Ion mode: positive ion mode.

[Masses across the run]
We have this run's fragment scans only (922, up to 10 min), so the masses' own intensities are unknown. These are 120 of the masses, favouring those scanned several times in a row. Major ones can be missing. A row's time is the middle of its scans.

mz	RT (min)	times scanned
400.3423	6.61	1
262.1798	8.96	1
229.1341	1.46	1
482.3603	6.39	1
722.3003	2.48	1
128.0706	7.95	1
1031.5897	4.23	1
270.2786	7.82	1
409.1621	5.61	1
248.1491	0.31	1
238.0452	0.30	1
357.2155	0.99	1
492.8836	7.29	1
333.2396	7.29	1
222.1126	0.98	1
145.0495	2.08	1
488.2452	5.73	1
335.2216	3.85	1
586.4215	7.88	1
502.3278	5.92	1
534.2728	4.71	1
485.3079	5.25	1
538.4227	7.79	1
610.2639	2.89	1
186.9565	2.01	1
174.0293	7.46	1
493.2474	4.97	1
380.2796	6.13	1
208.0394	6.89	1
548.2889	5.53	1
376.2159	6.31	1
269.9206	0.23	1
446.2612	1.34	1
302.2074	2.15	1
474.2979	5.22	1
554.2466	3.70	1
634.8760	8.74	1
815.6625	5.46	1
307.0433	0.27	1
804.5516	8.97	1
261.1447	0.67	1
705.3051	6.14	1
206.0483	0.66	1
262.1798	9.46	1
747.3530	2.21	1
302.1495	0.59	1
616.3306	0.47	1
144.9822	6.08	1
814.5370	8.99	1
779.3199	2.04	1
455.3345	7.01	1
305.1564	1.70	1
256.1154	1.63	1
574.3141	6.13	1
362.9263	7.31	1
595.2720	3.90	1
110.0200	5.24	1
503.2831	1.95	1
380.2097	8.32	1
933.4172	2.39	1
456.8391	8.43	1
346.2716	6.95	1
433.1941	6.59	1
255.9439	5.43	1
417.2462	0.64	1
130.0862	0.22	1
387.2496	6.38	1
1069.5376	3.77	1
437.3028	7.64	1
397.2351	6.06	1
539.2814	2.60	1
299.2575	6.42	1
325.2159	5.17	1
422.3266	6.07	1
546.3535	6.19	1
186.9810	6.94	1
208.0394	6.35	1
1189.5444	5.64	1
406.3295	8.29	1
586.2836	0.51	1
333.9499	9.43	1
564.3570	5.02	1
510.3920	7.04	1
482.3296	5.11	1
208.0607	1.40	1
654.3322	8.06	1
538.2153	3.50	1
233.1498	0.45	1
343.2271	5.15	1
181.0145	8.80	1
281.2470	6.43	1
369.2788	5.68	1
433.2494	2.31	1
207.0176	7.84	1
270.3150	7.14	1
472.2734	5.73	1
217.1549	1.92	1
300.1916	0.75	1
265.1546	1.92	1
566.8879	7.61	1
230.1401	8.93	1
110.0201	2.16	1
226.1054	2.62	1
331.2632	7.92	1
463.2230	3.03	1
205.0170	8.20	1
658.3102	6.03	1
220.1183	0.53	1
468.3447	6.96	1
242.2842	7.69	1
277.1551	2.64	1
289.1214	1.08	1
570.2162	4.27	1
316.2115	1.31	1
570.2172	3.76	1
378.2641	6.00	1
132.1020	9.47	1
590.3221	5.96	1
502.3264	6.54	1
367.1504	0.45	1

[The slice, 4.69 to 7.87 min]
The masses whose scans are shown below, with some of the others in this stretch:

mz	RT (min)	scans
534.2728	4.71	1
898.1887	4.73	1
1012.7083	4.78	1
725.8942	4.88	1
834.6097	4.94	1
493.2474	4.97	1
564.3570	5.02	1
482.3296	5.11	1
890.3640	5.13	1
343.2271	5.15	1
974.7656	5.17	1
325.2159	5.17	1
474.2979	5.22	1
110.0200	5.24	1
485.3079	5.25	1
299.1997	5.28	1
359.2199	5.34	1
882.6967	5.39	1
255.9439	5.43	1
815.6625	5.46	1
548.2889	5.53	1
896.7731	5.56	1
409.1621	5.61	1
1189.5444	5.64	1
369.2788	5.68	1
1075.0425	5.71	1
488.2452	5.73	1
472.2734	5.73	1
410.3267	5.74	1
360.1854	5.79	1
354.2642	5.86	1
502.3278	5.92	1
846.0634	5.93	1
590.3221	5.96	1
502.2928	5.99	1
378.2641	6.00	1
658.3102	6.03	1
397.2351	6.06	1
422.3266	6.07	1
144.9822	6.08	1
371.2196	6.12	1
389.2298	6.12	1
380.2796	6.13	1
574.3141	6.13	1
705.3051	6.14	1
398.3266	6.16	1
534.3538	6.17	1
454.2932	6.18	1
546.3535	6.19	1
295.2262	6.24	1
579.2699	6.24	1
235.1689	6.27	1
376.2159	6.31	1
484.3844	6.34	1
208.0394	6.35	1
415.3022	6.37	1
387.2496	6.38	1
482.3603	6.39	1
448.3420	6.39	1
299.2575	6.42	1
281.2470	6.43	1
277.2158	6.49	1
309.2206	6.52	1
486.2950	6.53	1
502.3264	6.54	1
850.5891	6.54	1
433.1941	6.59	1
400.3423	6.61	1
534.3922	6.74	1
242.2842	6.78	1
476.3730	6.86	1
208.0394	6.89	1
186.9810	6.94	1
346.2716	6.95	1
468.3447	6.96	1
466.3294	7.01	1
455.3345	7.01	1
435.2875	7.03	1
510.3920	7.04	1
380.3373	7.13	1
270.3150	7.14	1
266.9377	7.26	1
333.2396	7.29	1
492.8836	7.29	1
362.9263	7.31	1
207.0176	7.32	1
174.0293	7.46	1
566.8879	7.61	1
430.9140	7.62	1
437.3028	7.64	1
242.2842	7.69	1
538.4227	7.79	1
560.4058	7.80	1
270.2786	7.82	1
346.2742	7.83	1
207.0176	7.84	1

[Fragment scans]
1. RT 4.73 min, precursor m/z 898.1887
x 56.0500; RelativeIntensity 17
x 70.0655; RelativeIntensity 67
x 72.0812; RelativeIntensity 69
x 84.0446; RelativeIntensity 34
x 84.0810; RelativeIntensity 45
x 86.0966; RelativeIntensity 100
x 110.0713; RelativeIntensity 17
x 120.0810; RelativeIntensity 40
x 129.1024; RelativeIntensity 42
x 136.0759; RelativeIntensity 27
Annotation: Small ions: 136.0759 C8H10NO+, 129.1024 C6H13N2O+, 120.0810 C8H10N+, 110.0713 C5H8N3+, 86.0966 C5H12N+, 84.0810 C5H10N+, 84.0446 C4H6NO+, 72.0812 C4H10N+, 70.0655 C4H8N+, 56.0500 C3H6N+. Commonly read as 136.0759 (tyrosine immonium), 120.0810 (phenylalanine immonium), 110.0713 (histidine immonium), though other structures fit.

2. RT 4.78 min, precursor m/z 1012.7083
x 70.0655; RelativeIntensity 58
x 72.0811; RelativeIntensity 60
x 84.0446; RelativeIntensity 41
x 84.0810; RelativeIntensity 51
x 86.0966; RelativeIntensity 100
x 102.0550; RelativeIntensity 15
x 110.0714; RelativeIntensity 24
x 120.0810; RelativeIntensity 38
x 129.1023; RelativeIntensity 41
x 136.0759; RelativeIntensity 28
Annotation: Small ions: 136.0759 C8H10NO+, 129.1023 C6H13N2O+, 120.0810 C8H10N+, 110.0714 C5H8N3+, 102.0550 C4H8NO2+, 86.0966 C5H12N+, 84.0810 C5H10N+, 84.0446 C4H6NO+, 72.0811 C4H10N+, 70.0655 C4H8N+. Commonly read as 136.0759 (tyrosine immonium), 120.0810 (phenylalanine immonium), 110.0714 (histidine immonium), though other structures fit.

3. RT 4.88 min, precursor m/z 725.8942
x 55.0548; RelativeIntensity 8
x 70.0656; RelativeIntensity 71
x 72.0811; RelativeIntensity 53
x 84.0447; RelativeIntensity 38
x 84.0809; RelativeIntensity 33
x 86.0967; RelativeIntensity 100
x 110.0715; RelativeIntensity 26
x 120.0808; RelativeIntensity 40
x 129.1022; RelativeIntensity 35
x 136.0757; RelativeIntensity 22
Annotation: Small ions: 136.0757 C8H10NO+, 129.1022 C6H13N2O+, 120.0808 C8H10N+, 110.0715 C5H8N3+, 86.0967 C5H12N+, 84.0809 C5H10N+, 84.0447 C4H6NO+, 72.0811 C4H10N+, 70.0656 C4H8N+, 55.0548 C4H7+. Commonly read as 136.0757 (tyrosine immonium), 120.0808 (phenylalanine immonium), 110.0715 (histidine immonium), though other structures fit.

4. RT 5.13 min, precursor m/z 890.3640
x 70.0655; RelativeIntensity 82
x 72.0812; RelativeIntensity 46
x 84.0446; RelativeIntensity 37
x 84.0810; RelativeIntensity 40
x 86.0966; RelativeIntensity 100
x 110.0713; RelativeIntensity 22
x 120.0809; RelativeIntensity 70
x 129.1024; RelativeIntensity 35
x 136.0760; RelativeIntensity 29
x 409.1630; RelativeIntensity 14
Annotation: Small ions: 136.0760 C8H10NO+, 129.1024 C6H13N2O+, 120.0809 C8H10N+, 110.0713 C5H8N3+, 86.0966 C5H12N+, 84.0810 C5H10N+, 84.0446 C4H6NO+, 72.0812 C4H10N+, 70.0655 C4H8N+. Commonly read as 136.0760 (tyrosine immonium), 120.0809 (phenylalanine immonium), 110.0713 (histidine immonium), though other structures fit.

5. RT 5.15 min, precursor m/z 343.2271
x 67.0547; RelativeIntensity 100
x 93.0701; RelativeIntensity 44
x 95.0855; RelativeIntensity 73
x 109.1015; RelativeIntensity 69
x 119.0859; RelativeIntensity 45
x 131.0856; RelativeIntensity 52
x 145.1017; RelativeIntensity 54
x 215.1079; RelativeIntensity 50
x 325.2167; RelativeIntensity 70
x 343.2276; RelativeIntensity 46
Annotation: Ion formula C22H31O3+; adduct and structure open.
Fragment ions:
- 343.2276: C22H31O3+ (precursor)
- 325.2167: C22H29O2+ (H2O lost)
- 215.1079: C14H15O2+
- 145.1017: C11H13+
- 131.0856: C10H11+
- 119.0859: C9H11+
- 109.1015: C8H13+
- 95.0855: C7H11+
- 93.0701: C7H9+
- 67.0547: C5H7+

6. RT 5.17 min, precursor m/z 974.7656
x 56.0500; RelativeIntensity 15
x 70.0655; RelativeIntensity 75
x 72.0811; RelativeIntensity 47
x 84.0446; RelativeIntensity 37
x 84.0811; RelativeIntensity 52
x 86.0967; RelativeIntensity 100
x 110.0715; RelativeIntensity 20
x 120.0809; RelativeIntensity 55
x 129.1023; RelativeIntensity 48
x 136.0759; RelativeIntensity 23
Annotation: Small ions: 136.0759 C8H10NO+, 129.1023 C6H13N2O+, 120.0809 C8H10N+, 110.0715 C5H8N3+, 86.0967 C5H12N+, 84.0811 C5H10N+, 84.0446 C4H6NO+, 72.0811 C4H10N+, 70.0655 C4H8N+, 56.0500 C3H6N+. Commonly read as 136.0759 (tyrosine immonium), 120.0809 (phenylalanine immonium), 110.0715 (histidine immonium), though other structures fit.

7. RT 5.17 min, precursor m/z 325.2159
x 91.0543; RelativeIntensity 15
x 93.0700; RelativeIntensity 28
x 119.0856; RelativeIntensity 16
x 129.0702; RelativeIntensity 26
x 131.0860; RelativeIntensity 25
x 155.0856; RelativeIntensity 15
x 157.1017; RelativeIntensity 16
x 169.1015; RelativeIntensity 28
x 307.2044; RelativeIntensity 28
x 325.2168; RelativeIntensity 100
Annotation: Ion formula C22H29O2+; adduct and structure open.
Fragment ions:
- 325.2168: C22H29O2+ (precursor)
- 169.1015: C13H13+
- 157.1017: C12H13+
- 155.0856: C12H11+
- 131.0860: C10H11+
- 129.0702: C10H9+
- 119.0856: C9H11+
- 93.0700: C7H9+
- 91.0543: C7H7+
Chance of each structure for C22H32O4 [M+H-2H2O]+:
- Iloprost, CC#CCC(C)C(O)C=CC1C(O)CC2CC(=CCCCC(=O)O)CC21 (0.48)
- something else (0.52)

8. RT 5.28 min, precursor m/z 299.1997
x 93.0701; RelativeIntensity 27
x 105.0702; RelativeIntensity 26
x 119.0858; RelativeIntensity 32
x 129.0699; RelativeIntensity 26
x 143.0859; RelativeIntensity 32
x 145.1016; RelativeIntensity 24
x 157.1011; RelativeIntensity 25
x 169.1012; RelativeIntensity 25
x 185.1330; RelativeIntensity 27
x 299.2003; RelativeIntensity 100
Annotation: Ion formula C20H27O2+; adduct and structure open.
Fragment ions:
- 299.2003: C20H27O2+ (precursor)
- 185.1330: C14H17+
- 169.1012: C13H13+
- 157.1011: C12H13+
- 145.1016: C11H13+
- 143.0859: C11H11+
- 129.0699: C10H9+
- 119.0858: C9H11+
- 105.0702: C8H9+
- 93.0701: C7H9+

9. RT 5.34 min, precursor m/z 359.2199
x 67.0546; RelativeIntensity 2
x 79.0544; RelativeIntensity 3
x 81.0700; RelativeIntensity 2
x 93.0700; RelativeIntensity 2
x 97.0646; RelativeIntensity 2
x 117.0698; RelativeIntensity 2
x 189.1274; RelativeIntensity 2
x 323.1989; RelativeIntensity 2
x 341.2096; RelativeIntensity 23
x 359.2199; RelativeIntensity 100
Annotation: Ion C20H32NaO4+, likely [M+Na]+ of C20H32O4; structure open.
Fragment ions:
- 359.2199: C20H32NaO4+ (precursor)
- 341.2096: C20H30NaO3+ (H2O lost)
- 189.1274: C13H17O+
- 117.0698: C9H9+
- 97.0646: C6H9O+
- 93.0700: C7H9+
- 81.0700: C6H9+
- 79.0544: C6H7+
- 67.0546: C5H7+
Chance of each structure for C20H32O4 [M+Na]+:
- Prostaglandin F2-alpha 1,15-lactone, CCCCCC1C=CC2C(O)CC(O)C2CC=CCCCC(=O)O1 (0.14)
- 11-deoxy Prostaglandin E2, CCCCCC(O)C=CC1CCC(=O)C1CC=CCCCC(=O)O (0.05)
- something else (0.81)

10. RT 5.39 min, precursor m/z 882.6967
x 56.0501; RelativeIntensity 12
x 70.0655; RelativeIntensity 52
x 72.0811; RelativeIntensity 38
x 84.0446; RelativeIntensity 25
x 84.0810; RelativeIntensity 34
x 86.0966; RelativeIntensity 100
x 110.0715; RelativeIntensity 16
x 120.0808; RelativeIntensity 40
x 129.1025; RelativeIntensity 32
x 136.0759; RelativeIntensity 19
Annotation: Small ions: 136.0759 C8H10NO+, 129.1025 C6H13N2O+, 120.0808 C8H10N+, 110.0715 C5H8N3+, 86.0966 C5H12N+, 84.0810 C5H10N+, 84.0446 C4H6NO+, 72.0811 C4H10N+, 70.0655 C4H8N+, 56.0501 C3H6N+. Commonly read as 136.0759 (tyrosine immonium), 120.0808 (phenylalanine immonium), 110.0715 (histidine immonium), though other structures fit.

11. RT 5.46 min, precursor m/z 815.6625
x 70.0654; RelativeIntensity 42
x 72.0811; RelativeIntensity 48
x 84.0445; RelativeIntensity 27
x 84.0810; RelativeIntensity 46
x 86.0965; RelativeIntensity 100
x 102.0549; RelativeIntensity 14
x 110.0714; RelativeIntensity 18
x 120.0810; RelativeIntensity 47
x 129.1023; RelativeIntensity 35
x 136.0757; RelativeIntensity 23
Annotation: Small ions: 136.0757 C8H10NO+, 129.1023 C6H13N2O+, 120.0810 C8H10N+, 110.0714 C5H8N3+, 102.0549 C4H8NO2+, 86.0965 C5H12N+, 84.0810 C5H10N+, 84.0445 C4H6NO+, 72.0811 C4H10N+, 70.0654 C4H8N+. Commonly read as 136.0757 (tyrosine immonium), 120.0810 (phenylalanine immonium), 110.0714 (histidine immonium), though other structures fit.

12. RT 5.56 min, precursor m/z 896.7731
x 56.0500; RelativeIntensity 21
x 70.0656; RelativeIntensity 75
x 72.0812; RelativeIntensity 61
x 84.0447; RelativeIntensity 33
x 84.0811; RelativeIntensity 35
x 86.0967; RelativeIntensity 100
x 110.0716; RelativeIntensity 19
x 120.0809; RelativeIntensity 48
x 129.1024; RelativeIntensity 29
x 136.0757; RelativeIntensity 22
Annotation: Small ions: 136.0757 C8H10NO+, 129.1024 C6H13N2O+, 120.0809 C8H10N+, 110.0716 C5H8N3+, 86.0967 C5H12N+, 84.0811 C5H10N+, 84.0447 C4H6NO+, 72.0812 C4H10N+, 70.0656 C4H8N+, 56.0500 C3H6N+. Commonly read as 136.0757 (tyrosine immonium), 120.0809 (phenylalanine immonium), 110.0716 (histidine immonium), though other structures fit.

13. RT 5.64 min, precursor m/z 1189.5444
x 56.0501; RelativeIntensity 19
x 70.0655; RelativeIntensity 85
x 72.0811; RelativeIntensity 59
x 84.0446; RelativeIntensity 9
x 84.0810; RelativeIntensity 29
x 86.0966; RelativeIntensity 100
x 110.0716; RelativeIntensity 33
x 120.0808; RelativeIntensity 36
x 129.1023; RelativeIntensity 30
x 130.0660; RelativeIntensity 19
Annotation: Small ions: 130.0660 C9H8N+, 129.1023 C6H13N2O+, 120.0808 C8H10N+, 110.0716 C5H8N3+, 86.0966 C5H12N+, 84.0810 C5H10N+, 84.0446 C4H6NO+, 72.0811 C4H10N+, 70.0655 C4H8N+, 56.0501 C3H6N+. Commonly read as 130.0660 (indole methylene), 120.0808 (phenylalanine immonium), 110.0716 (histidine immonium), though other structures fit.

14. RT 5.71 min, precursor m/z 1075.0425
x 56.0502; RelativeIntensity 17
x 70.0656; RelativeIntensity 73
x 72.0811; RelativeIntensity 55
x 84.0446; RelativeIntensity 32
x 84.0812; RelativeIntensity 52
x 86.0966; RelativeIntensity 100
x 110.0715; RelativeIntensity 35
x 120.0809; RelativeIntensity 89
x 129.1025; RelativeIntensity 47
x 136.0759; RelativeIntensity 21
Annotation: Small ions: 136.0759 C8H10NO+, 129.1025 C6H13N2O+, 120.0809 C8H10N+, 110.0715 C5H8N3+, 86.0966 C5H12N+, 84.0812 C5H10N+, 84.0446 C4H6NO+, 72.0811 C4H10N+, 70.0656 C4H8N+, 56.0502 C3H6N+. Commonly read as 136.0759 (tyrosine immonium), 120.0809 (phenylalanine immonium), 110.0715 (histidine immonium), though other structures fit.

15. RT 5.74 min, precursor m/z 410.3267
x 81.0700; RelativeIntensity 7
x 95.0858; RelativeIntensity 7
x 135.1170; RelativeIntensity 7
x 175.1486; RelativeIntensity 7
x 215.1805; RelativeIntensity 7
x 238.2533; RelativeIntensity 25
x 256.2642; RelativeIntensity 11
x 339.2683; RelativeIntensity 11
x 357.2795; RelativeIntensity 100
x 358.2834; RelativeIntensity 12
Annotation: Ion formula C24H44NO4+; adduct and structure open. Class: Steroids and steroid derivatives.
Fragment ions:
- 357.2795: C24H37O2+ (2 H2O + NH3 lost)
- 339.2683: C24H35O+
- 256.2642: C16H34NO+
- 238.2533: C16H32N+
- 215.1805: C16H23+
- 175.1486: C13H19+
- 135.1170: C10H15+
- 95.0858: C7H11+
- 81.0700: C6H9+

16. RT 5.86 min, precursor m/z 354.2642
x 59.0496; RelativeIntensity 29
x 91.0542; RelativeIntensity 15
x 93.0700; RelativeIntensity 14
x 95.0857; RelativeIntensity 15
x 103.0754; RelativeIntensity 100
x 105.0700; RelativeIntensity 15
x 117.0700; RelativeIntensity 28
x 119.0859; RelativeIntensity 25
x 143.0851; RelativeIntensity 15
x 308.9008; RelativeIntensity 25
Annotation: Ion formula C20H36NO4+; adduct and structure open.
Fragment ions:
- 143.0851: C11H11+
- 119.0859: C9H11+
- 117.0700: C9H9+
- 105.0700: C8H9+
- 103.0754: C5H11O2+
- 95.0857: C7H11+
- 93.0700: C7H9+
- 91.0542: C7H7+
- 59.0496: C3H7O+

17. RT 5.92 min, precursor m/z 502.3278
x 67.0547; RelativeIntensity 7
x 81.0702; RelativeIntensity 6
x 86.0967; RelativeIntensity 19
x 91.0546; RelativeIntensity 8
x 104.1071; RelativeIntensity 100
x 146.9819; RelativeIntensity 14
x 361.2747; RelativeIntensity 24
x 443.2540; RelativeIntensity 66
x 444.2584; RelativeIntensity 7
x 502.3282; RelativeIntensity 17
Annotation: Ion C24H50NNaO6P+, likely [M+Na]+ of C24H50NO6P; structure open. Class: Glycerophospholipids.
Fragment ions:
- 502.3282: C24H50NNaO6P+ (precursor)
- 443.2540: C21H41NaO6P+ (C3H9N lost)
- 361.2747: C23H37O3+
- 146.9819: C2H5NaO4P+
- 104.1071: C5H14NO+
- 91.0546: C7H7+
- 86.0967: C5H12N+
- 81.0702: C6H9+
- 67.0547: C5H7+

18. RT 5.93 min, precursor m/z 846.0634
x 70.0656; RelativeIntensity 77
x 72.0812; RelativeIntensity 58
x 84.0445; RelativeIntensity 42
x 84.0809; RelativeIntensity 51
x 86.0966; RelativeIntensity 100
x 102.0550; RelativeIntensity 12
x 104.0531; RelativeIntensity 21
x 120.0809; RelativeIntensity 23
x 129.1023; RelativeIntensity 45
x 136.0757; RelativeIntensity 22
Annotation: Small ions: 136.0757 C8H10NO+, 129.1023 C6H13N2O+, 120.0809 C8H10N+, 102.0550 C4H8NO2+, 86.0966 C5H12N+, 84.0809 C5H10N+, 84.0445 C4H6NO+, 72.0812 C4H10N+, 70.0656 C4H8N+. Commonly read as 136.0757 (tyrosine immonium), 120.0809 (phenylalanine immonium), 86.0966 (leucine or isoleucine immonium), though other structures fit.

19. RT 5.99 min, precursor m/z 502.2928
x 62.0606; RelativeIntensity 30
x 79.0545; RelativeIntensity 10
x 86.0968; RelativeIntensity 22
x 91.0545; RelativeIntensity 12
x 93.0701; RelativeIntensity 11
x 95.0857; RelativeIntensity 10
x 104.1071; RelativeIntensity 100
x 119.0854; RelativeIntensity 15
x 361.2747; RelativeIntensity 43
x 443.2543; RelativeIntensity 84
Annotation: Tentatively the lipid LPE 20:4 (C25H44NO7P, [M+H]+).
Fragment ions:
- 443.2543: C23H40O6P+ (C2H5NO lost)
- 361.2747: C23H37O3+
- 119.0854: C9H11+
- 104.1071: C5H14NO+
- 95.0857: C7H11+
- 93.0701: C7H9+
- 91.0545: C7H7+
- 86.0968: C5H12N+
- 79.0545: C6H7+
- 62.0606: C2H8NO+

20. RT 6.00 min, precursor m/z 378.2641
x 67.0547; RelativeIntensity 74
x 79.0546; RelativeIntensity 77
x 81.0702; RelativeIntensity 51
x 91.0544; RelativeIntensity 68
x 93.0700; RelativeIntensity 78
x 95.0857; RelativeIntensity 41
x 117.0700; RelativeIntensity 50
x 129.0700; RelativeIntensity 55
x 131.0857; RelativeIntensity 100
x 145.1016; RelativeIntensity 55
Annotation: Ion formula C22H36NO4+; adduct and structure open.
Fragment ions:
- 145.1016: C11H13+
- 131.0857: C10H11+
- 129.0700: C10H9+
- 117.0700: C9H9+
- 95.0857: C7H11+
- 93.0700: C7H9+
- 91.0544: C7H7+
- 81.0702: C6H9+
- 79.0546: C6H7+
- 67.0547: C5H7+

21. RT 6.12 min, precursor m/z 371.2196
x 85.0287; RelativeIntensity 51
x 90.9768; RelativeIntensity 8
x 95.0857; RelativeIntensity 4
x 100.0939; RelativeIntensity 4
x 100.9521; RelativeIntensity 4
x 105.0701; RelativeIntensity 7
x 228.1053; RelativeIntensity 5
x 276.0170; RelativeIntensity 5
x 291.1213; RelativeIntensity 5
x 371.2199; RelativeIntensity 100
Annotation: Ion C21H32NaO4+, likely [M+Na]+ of C21H32O4; structure open.
Fragment ions:
- 371.2199: C21H32NaO4+ (precursor)
- 105.0701: C8H9+
- 95.0857: C7H11+
- 85.0287: C4H5O2+
Chance of each structure for C21H32O4 [M+Na]+:
- Alfadolone, CC12CC(=O)C3C(CCC4CC(O)CCC43C)C1CCC2C(=O)CO (0.49)
- CC(=O)C1(O)CCC2C3CCC4CC(O)CCC4(C)C3C(=O)CC21C (0.16)
- CC(=O)C1(O)CCC2C3CC(O)C4CC(=O)CCC4(C)C3CCC21C (0.06)
- something else (0.29)

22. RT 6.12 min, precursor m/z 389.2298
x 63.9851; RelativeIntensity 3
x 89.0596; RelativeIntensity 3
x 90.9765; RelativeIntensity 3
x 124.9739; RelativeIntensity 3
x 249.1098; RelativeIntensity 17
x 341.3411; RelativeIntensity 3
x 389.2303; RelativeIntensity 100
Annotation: Tentative composition C21H34NaO5+.
Fragment ions:
- 389.2303: C21H34NaO5+ (precursor)
- 249.1098: C12H18NaO4+

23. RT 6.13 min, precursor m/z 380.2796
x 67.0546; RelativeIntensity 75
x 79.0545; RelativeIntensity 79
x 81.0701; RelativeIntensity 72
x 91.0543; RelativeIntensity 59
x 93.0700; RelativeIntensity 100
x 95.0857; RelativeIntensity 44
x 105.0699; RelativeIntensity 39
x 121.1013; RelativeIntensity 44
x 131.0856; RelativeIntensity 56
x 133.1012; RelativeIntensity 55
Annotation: Ion formula C22H38NO4+; adduct and structure open.
Fragment ions:
- 133.1012: C10H13+
- 131.0856: C10H11+
- 121.1013: C9H13+
- 105.0699: C8H9+
- 95.0857: C7H11+
- 93.0700: C7H9+
- 91.0543: C7H7+
- 81.0701: C6H9+
- 79.0545: C6H7+
- 67.0546: C5H7+

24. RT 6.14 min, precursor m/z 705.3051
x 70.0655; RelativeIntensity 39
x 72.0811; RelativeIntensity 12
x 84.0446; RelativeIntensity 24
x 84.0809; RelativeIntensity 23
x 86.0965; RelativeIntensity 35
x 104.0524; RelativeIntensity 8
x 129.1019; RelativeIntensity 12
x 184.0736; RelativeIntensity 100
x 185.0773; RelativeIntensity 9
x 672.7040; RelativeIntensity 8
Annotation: Small ions: 86.0965 C5H12N+, 84.0809 C5H10N+, 84.0446 C4H6NO+, 72.0811 C4H10N+, 70.0655 C4H8N+. Commonly read as 84.0809 (lysine or pipecolate immonium), 84.0446 (glutamate or glutamine fragment), 70.0655 (proline immonium), though other structures fit.

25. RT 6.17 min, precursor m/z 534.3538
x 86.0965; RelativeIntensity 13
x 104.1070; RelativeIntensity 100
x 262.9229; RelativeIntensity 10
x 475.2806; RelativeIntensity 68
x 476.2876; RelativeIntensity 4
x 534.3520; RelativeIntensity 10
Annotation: Ion C25H54NNaO7P+, likely [M+Na]+ of C25H54NO7P; structure open. Class: Glycerophospholipids.
Fragment ions:
- 534.3520: C25H54NNaO7P+ (precursor)
- 475.2806: C22H45NaO7P+ (C3H9N lost)
- 104.1070: C5H14NO+
- 86.0965: C5H12N+

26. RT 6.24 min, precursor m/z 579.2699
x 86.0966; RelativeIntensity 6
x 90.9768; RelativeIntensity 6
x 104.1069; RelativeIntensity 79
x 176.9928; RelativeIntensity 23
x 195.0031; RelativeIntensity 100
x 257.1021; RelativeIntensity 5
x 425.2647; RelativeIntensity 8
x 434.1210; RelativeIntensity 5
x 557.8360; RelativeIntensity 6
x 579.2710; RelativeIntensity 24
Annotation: Tentatively the lipid LPG 22:6 (C28H45O9P, [M+Na]+). This ion alone may not settle the call.
Fragment ions:
- 579.2710: C28H45NaO9P+ (precursor)
- 257.1021: C12H17O6+
- 195.0031: C3H9NaO6P+
- 176.9928: C3H7NaO5P+

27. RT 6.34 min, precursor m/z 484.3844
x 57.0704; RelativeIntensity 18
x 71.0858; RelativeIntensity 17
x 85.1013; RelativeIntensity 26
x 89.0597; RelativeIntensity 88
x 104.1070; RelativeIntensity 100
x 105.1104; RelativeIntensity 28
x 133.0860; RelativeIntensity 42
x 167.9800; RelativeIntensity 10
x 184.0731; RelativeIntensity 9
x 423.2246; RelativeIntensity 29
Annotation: Ion formula C24H54NO8+; adduct and structure open. Class: Organooxygen compounds.
Fragment ions:
- 133.0860: C6H13O3+
- 89.0597: C4H9O2+
- 85.1013: C6H13+
- 71.0858: C5H11+
- 57.0704: C4H9+

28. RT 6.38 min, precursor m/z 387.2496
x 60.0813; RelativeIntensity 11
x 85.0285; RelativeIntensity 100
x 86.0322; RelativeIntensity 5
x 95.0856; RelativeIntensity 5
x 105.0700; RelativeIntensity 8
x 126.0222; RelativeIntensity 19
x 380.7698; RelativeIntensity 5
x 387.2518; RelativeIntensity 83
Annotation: Tentative composition C22H36NaO4+. This ion alone may not settle the call.
Fragment ions:
- 387.2518: C22H36NaO4+ (precursor)
- 105.0700: C8H9+
- 95.0856: C7H11+
- 85.0285: C4H5O2+

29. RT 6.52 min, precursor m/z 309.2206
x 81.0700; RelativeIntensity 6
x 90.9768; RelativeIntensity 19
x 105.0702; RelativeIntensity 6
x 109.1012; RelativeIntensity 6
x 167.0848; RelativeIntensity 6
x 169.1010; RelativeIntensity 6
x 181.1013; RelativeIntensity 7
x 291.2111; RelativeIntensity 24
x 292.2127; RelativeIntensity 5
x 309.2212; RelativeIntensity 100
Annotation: Precursor loses H2O to 291.2111. Small ions: 169.1010 C13H13+, 109.1012 C8H13+, 105.0702 C8H9+, 81.0700 C6H9+.

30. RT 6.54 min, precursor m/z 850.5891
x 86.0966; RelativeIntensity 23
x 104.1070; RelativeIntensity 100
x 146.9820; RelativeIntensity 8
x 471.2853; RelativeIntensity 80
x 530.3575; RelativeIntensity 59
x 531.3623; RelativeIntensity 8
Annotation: Small ions: 104.1070 C5H14NO+, 86.0966 C5H12N+. Commonly read as 104.1070 (choline), 86.0966 (leucine or isoleucine immonium), though other structures fit.

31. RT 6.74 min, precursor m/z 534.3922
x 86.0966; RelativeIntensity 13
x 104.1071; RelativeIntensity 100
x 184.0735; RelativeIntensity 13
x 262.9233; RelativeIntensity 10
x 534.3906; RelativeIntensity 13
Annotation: Ion formula C28H57NO6P+; adduct and structure open. Class: Glycerophospholipids.
Fragment ions:
- 534.3906: C28H57NO6P+ (precursor)
- 184.0735: C5H15NO4P+
- 104.1071: C5H14NO+
- 86.0966: C5H12N+

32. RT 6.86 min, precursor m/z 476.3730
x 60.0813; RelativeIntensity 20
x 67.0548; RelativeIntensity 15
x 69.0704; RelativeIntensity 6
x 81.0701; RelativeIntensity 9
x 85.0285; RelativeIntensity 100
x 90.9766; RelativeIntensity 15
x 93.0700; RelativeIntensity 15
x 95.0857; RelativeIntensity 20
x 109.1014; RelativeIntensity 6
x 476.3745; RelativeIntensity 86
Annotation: Ion formula C29H50NO4+; adduct and structure open. Class: Fatty Acyls.
Fragment ions:
- 476.3745: C29H50NO4+ (precursor)
- 109.1014: C8H13+
- 95.0857: C7H11+
- 93.0700: C7H9+
- 85.0285: C4H5O2+
- 81.0701: C6H9+
- 69.0704: C5H9+
- 67.0548: C5H7+
- 60.0813: C3H10N+

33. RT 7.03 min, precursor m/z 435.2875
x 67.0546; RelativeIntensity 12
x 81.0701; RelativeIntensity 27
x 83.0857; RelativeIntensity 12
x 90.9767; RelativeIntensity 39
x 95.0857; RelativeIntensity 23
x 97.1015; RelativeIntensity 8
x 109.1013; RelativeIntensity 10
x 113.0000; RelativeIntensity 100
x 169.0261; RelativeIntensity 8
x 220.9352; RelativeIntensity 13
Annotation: Tentative composition C22H44O6P+.
Fragment ions:
- 169.0261: C4H10O5P+
- 113.0000: CH6O4P+
- 109.1013: C8H13+
- 97.1015: C7H13+
- 95.0857: C7H11+
- 83.0857: C6H11+
- 81.0701: C6H9+
- 67.0546: C5H7+
Chance of each structure for C22H43O6P [M+H]+:
- CCCCCC=CCC=CCCCCCCCCOCC(O)COP(=O)(O)OC (in silico) (0.20)
- something else (0.80)

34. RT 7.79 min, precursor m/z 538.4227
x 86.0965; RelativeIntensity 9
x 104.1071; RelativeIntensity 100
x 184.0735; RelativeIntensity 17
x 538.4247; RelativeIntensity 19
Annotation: Ion formula C28H61NO6P+; adduct and structure open. Class: Glycerophospholipids.
Fragment ions:
- 538.4247: C28H61NO6P+ (precursor)
- 184.0735: C5H15NO4P+
- 104.1071: C5H14NO+
- 86.0965: C5H12N+

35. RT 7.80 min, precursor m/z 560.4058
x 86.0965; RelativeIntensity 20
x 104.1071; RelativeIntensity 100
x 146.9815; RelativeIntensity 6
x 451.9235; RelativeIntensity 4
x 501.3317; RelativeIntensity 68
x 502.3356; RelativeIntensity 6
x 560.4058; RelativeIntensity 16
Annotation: Probably LPC O-20:0, C28H60NO6P, as [M+Na]+.
Fragment ions:
- 560.4058: C28H60NNaO6P+ (precursor)
- 501.3317: C25H51NaO6P+ (C3H9N lost)
- 146.9815: C2H5NaO4P+
- 104.1071: C5H14NO+
- 86.0965: C5H12N+

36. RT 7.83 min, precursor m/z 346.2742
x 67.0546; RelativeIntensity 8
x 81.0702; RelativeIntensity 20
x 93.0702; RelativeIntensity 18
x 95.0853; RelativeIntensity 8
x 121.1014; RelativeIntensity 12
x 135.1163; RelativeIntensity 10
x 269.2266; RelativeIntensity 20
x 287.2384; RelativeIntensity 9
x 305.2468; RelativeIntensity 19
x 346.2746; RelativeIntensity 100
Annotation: Ion formula C22H36NO2+; adduct and structure open.
Fragment ions:
- 346.2746: C22H36NO2+ (precursor)
- 305.2468: C20H33O2+ (C2H3N lost)
- 287.2384: C20H31O+ (C2H5NO lost)
- 269.2266: C20H29+ (C2H7NO2 lost)
- 135.1163: C10H15+
- 121.1014: C9H13+
- 95.0853: C7H11+
- 93.0702: C7H9+
- 81.0702: C6H9+
- 67.0546: C5H7+

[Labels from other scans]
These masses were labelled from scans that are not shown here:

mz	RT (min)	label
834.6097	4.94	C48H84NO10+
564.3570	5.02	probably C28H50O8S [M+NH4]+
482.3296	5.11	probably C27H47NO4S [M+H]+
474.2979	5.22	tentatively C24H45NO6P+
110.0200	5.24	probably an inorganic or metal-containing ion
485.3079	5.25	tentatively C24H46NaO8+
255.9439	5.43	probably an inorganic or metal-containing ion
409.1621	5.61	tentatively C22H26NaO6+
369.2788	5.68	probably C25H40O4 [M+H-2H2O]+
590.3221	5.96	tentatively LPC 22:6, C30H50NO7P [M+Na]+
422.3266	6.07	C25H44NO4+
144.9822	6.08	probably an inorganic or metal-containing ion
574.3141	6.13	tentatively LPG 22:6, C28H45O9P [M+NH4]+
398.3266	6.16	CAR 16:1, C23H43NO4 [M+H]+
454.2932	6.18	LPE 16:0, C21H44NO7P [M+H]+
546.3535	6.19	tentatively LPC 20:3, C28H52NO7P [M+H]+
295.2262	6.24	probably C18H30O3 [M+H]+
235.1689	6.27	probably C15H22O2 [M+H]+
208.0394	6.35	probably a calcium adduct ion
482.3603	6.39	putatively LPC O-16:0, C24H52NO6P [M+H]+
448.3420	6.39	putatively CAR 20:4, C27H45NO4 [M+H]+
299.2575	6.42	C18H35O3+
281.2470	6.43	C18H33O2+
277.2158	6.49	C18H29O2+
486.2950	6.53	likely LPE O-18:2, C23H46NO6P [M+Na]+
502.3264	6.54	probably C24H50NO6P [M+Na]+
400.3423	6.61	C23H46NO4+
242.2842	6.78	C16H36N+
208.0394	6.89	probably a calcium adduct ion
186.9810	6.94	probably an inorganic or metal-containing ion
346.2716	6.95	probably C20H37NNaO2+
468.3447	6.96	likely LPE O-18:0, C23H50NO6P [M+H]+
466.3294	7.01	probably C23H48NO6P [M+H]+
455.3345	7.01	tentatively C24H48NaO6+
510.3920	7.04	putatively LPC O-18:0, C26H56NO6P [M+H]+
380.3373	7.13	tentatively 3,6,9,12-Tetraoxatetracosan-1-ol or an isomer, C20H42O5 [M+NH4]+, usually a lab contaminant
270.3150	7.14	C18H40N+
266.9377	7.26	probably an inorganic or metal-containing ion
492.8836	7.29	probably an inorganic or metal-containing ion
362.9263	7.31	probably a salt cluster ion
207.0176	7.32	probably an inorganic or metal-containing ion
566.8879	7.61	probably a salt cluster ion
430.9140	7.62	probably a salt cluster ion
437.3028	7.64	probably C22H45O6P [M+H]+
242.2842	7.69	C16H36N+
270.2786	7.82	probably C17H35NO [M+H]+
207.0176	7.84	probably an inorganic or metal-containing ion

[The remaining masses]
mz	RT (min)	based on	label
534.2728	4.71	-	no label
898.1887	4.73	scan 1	no label
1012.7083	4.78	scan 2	no label
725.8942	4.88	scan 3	no label
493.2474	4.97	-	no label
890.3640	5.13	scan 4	no label
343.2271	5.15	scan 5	C22H31O3+
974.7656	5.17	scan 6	no label
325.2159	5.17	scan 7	C22H29O2+
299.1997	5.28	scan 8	C20H27O2+
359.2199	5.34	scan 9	probably C20H32O4 [M+Na]+
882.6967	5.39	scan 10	no label
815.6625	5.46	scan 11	no label
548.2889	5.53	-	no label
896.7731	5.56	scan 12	no label
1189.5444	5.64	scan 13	no label
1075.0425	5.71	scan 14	no label
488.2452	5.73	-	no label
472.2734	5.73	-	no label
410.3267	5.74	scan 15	C24H44NO4+
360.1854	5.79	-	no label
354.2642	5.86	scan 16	C20H36NO4+
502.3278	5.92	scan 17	probably C24H50NO6P [M+Na]+
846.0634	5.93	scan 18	no label
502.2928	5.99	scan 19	tentatively LPE 20:4, C25H44NO7P [M+H]+
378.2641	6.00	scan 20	C22H36NO4+
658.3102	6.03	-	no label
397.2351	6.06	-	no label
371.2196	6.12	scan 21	probably C21H32O4 [M+Na]+
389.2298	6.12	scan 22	tentatively C21H34NaO5+
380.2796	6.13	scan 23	C22H38NO4+
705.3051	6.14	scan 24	no label
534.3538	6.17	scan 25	probably C25H54NO7P [M+Na]+
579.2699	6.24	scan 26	tentatively LPG 22:6, C28H45O9P [M+Na]+
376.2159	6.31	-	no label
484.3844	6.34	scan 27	C24H54NO8+
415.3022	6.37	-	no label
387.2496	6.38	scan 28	tentatively C22H36NaO4+
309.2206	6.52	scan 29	no label
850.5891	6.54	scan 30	no label
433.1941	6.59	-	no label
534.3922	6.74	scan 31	C28H57NO6P+
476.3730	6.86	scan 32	C29H50NO4+
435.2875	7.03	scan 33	tentatively C22H44O6P+
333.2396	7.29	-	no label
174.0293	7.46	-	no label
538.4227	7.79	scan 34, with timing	probably [M+H]+ of the molecule that gives 560.4058 (likely LPC O-20:0)
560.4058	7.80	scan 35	likely LPC O-20:0, C28H60NO6P [M+Na]+
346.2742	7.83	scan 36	C22H36NO2+

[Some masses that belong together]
- At 7.80 min, 2 masses probably come from one molecule, likely LPC O-20:0 (C28H60NO6P): 560.4058 [M+Na]+ and 538.4227 [M+H]+.